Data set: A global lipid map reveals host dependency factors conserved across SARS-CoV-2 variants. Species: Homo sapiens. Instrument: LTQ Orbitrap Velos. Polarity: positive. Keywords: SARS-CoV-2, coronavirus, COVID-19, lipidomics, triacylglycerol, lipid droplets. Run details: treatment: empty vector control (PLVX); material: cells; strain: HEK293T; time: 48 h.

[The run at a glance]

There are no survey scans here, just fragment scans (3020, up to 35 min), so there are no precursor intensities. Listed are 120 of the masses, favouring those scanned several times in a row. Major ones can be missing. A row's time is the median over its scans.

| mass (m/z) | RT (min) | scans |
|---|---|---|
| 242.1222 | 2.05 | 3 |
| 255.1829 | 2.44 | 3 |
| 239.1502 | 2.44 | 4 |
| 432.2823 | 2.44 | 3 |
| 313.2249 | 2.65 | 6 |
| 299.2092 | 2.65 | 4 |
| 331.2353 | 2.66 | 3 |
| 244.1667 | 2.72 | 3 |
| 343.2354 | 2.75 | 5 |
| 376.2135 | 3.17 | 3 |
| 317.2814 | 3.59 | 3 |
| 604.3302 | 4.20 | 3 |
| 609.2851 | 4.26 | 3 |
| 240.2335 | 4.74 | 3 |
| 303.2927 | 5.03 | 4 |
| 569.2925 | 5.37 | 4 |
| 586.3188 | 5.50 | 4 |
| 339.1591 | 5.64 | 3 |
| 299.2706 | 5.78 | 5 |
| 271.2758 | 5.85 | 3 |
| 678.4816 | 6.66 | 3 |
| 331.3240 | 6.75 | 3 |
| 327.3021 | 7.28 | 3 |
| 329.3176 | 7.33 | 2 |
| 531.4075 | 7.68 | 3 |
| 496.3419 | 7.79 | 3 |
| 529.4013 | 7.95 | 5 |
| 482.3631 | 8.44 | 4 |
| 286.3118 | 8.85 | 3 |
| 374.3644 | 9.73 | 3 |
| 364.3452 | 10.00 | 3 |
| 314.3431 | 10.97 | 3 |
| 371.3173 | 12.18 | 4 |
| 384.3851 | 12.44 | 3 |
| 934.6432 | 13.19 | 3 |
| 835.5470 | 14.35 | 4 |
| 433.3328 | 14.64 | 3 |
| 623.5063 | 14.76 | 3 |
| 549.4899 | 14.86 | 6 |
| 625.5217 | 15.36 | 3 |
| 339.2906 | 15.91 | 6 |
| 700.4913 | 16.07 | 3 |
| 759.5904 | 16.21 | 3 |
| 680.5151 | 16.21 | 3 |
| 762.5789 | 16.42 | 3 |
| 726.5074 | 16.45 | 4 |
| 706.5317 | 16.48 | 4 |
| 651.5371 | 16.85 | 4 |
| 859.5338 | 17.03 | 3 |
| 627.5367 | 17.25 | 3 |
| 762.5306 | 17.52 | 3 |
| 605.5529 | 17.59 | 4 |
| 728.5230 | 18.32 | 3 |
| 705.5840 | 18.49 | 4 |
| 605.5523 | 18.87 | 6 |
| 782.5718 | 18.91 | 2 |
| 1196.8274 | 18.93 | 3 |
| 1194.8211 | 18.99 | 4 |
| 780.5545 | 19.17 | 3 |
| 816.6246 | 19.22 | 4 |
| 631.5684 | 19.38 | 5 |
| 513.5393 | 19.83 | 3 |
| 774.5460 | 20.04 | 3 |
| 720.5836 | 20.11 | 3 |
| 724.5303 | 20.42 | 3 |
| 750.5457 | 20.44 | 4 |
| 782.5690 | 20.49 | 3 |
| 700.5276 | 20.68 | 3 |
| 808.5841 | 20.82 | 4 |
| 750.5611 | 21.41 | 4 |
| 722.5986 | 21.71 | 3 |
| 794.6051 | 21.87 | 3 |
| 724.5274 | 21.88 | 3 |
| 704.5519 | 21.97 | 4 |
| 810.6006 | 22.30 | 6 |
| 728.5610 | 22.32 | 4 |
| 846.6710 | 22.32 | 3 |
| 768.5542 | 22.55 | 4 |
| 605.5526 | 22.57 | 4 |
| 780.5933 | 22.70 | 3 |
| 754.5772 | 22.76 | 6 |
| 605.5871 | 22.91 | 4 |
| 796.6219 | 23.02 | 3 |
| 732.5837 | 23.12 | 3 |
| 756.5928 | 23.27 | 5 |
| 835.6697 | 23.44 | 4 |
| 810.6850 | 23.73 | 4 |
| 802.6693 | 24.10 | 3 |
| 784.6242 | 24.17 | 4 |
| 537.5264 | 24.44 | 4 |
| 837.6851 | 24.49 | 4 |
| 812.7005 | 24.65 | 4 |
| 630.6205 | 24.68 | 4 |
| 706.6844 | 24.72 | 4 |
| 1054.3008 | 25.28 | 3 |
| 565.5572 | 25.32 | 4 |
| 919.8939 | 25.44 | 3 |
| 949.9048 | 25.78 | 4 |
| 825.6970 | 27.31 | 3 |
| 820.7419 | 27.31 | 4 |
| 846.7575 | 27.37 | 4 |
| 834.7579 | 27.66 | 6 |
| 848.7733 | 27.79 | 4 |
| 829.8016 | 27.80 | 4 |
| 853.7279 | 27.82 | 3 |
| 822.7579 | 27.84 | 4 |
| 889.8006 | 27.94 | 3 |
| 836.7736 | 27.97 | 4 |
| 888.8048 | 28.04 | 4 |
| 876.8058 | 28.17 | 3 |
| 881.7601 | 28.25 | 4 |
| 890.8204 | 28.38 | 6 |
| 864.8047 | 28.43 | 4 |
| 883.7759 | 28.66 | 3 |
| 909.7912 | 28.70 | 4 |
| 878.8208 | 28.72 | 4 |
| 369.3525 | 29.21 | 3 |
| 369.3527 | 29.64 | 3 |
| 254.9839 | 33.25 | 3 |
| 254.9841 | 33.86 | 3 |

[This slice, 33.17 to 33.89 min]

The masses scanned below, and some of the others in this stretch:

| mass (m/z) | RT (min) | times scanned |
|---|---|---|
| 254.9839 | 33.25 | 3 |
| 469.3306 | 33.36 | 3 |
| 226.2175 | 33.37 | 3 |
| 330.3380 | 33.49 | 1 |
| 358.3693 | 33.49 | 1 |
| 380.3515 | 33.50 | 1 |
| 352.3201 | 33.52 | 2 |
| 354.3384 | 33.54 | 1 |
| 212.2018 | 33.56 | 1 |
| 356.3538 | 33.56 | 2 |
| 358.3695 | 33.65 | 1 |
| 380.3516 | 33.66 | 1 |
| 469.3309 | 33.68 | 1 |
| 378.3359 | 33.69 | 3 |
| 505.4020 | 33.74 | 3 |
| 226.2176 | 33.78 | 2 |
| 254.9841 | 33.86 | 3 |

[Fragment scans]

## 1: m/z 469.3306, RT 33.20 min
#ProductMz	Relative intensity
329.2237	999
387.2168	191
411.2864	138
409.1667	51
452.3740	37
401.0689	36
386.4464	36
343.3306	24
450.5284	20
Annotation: Tentative composition C28H46NaO4+. A better scan would help confirm this.

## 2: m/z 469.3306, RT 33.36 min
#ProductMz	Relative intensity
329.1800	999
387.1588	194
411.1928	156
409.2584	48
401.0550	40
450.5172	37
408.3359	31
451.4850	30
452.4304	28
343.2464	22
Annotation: Tentative composition C28H46NaO4+. A better scan would help confirm this. Some main peaks are unassigned, so the spectrum may be mixed.

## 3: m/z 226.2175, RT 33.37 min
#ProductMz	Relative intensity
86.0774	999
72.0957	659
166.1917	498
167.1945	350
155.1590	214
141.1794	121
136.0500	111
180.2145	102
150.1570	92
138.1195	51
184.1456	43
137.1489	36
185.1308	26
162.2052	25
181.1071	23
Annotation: Tentative composition C14H28NO+. A better scan would help confirm this. Some main peaks are unassigned, so the spectrum may be mixed.

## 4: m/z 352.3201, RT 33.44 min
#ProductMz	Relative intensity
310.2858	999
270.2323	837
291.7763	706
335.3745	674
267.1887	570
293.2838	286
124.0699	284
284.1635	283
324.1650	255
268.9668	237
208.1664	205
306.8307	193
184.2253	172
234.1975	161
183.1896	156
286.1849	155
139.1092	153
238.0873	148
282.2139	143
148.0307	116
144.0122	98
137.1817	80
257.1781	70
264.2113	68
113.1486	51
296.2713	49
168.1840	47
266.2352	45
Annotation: Tentative composition C20H43NNaO2+. Another ion of the same compound would help confirm this. Some main peaks are unassigned, so the spectrum may be mixed.

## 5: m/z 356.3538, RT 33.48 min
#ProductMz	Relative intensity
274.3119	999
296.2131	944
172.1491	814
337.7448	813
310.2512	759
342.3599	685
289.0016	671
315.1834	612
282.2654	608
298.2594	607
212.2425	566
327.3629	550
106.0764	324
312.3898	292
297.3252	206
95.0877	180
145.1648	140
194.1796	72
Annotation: Ion formula C22H46NO2+; adduct and structure open. Some main peaks are unassigned, so the spectrum may be mixed.

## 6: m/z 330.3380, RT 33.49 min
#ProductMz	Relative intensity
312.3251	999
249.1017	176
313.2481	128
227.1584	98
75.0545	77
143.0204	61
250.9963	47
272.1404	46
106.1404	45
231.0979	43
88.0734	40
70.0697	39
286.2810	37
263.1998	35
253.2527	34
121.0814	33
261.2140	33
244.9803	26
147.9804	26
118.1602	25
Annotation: Tentative composition C20H44NO2+.

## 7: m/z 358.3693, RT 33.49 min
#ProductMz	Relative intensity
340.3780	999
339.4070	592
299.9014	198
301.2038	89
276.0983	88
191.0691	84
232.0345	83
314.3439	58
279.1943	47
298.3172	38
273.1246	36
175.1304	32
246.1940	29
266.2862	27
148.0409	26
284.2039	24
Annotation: Tentative composition C22H48NO2+. Some main peaks are unassigned, so the spectrum may be mixed.

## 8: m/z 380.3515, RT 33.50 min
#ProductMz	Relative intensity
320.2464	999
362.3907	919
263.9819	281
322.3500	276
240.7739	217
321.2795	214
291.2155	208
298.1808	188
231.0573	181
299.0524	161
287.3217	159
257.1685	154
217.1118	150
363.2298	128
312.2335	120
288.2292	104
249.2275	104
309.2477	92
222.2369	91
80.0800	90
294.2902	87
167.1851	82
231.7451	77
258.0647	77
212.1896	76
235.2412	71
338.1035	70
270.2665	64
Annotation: Tentative composition C22H47NNaO2+. Another ion of the same compound would help confirm this.

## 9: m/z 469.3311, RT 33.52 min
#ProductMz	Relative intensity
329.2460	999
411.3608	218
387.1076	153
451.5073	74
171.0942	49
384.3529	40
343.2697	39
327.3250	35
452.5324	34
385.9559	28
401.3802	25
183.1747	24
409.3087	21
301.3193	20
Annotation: C28H46NaO4+; most likely C28H46O4 as [M+Na]+. No structure assigned. A better scan would help confirm this.
Peak formulas, by exact mass: m/z 329.2460 C20H34NaO2+

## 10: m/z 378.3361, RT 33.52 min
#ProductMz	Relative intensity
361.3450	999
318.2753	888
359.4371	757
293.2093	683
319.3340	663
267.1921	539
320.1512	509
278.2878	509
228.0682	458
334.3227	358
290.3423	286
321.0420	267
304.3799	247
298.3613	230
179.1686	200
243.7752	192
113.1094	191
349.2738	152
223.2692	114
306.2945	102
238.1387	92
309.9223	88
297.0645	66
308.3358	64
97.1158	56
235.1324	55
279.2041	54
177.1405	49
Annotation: Ion formula C22H45NNaO2+; adduct and structure open. Another ion of the same compound would help confirm this. Some main peaks are unassigned, so the spectrum may be mixed.

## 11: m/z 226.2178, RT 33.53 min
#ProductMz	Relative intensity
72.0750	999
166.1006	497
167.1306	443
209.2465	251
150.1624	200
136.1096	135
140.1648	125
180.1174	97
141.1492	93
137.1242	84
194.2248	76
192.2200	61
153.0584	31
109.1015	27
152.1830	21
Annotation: Tentative composition C14H28NO+. A better scan would help confirm this. Some main peaks are unassigned, so the spectrum may be mixed.

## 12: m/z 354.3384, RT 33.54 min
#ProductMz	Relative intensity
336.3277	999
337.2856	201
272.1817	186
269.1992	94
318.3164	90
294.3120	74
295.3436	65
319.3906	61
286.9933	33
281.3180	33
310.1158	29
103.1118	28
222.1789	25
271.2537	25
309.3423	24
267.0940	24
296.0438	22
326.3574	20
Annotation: Ion formula C22H44NO2+; adduct and structure open.
Peak formulas, by exact mass: m/z 336.3277 C22H42NO+ (H2O lost); m/z 318.3164 C22H40N+ (2 H2O lost)

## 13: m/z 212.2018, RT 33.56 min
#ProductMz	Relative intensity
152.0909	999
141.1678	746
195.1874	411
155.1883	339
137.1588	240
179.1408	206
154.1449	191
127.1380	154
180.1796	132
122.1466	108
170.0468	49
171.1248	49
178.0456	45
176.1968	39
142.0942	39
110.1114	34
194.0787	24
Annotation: Tentative composition C13H26NO+. A better scan would help confirm this. Some main peaks are unassigned, so the spectrum may be mixed.

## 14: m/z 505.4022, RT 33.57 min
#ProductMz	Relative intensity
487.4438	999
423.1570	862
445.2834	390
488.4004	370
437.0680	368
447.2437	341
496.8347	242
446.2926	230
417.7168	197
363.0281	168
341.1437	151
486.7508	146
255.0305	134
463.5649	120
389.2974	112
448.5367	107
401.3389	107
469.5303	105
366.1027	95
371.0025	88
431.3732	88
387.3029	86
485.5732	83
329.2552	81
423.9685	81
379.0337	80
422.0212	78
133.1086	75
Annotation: Tentative composition C30H53N2O4+. A better scan would help confirm this. Some main peaks are unassigned, so the spectrum may be mixed.

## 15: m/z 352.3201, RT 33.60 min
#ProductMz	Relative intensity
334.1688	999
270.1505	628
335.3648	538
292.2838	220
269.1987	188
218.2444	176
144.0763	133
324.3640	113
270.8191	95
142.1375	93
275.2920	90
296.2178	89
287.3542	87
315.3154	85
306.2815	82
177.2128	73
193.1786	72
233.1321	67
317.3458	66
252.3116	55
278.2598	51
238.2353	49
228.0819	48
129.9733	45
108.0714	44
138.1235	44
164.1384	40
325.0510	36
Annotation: Tentative composition C20H43NNaO2+. Another ion of the same compound would help confirm this. Some main peaks are unassigned, so the spectrum may be mixed.

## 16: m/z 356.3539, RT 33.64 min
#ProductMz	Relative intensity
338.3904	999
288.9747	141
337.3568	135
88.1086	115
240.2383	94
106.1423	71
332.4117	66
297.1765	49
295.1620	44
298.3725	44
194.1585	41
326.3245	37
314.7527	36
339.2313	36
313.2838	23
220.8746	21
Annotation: Tentative composition C22H46NO2+. Some main peaks are unassigned, so the spectrum may be mixed.

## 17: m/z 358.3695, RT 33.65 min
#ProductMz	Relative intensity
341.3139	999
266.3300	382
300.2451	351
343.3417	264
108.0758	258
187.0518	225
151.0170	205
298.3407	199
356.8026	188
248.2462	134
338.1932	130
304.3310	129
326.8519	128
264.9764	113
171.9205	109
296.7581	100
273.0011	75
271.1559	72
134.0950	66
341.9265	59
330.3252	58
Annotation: Tentative composition C22H48NO2+.

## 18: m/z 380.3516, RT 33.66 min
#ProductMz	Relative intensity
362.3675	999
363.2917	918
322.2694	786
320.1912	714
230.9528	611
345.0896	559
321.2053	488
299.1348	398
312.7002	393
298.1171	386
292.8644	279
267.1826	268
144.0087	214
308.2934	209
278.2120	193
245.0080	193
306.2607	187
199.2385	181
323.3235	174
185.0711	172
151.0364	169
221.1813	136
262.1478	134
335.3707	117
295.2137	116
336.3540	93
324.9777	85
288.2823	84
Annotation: Tentative composition C22H47NNaO2+. Another ion of the same compound would help confirm this. Some main peaks are unassigned, so the spectrum may be mixed.

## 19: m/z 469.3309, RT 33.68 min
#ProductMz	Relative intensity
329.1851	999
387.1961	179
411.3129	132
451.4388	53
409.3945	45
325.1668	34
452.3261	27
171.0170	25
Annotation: Tentative composition C28H46NaO4+. A better scan would help confirm this. Some main peaks are unassigned, so the spectrum may be mixed.

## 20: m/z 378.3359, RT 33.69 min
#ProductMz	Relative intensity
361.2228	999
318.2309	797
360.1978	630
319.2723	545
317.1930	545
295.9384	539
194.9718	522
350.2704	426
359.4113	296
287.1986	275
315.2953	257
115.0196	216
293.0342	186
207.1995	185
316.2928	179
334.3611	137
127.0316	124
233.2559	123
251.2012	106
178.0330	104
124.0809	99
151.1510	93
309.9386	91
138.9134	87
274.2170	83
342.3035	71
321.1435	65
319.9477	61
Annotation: Tentative composition C22H45NNaO2+. Another ion of the same compound would help confirm this. Some main peaks are unassigned, so the spectrum may be mixed.

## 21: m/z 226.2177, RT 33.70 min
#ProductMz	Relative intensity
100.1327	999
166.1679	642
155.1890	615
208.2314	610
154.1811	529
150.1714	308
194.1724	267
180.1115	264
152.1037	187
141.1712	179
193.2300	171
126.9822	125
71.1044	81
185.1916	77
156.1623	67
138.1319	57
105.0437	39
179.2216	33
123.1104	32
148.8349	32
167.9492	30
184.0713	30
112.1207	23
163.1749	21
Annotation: Tentative composition C14H28NO+. A better scan would help confirm this. Some main peaks are unassigned, so the spectrum may be mixed.

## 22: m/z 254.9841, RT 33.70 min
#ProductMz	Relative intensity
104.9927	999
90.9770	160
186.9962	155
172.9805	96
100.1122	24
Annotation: Reads as salt cluster ion (C5H7O6Na4+).

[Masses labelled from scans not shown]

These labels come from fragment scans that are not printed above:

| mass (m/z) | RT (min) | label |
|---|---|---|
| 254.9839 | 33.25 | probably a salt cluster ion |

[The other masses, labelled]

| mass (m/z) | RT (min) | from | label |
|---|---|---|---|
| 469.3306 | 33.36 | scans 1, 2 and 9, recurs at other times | probably C28H46O4 [M+Na]+ (perhaps background, or a peak's tail) |
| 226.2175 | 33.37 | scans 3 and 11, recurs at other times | tentatively C14H28NO+ (the spectrum may be mixed) (perhaps background, or a peak's tail) |
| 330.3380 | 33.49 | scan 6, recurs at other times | tentatively C20H44NO2+ (perhaps background, or a peak's tail) |
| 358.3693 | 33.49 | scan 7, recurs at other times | tentatively C22H48NO2+ (the spectrum may be mixed) (perhaps background, or a peak's tail) |
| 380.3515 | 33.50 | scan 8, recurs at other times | tentatively C22H47NNaO2+ (perhaps background, or a peak's tail) |
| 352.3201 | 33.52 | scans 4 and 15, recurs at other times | tentatively C20H43NNaO2+ (the spectrum may be mixed) (perhaps background, or a peak's tail) |
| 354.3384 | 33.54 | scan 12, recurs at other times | C22H44NO2+ (perhaps background, or a peak's tail) |
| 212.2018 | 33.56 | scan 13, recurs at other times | tentatively C13H26NO+ (the spectrum may be mixed) (perhaps background, or a peak's tail) |
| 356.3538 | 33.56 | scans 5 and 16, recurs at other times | probably C22H46NO2+ (the spectrum may be mixed) (perhaps background, or a peak's tail) |
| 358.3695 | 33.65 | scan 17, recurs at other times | tentatively C22H48NO2+ (perhaps background, or a peak's tail) |
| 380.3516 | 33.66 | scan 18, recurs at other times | tentatively C22H47NNaO2+ (the spectrum may be mixed) (perhaps background, or a peak's tail) |
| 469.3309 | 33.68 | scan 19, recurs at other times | tentatively C28H46NaO4+ (the spectrum may be mixed) (perhaps background, or a peak's tail) |
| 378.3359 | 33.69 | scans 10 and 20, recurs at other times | probably C22H45NNaO2+ (the spectrum may be mixed) (perhaps background, or a peak's tail) |
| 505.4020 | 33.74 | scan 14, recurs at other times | tentatively C30H53N2O4+ (the spectrum may be mixed) (perhaps background, or a peak's tail) |
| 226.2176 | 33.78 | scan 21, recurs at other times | tentatively C14H28NO+ (the spectrum may be mixed) (perhaps background, or a peak's tail) |
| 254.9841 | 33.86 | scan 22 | probably a salt cluster ion |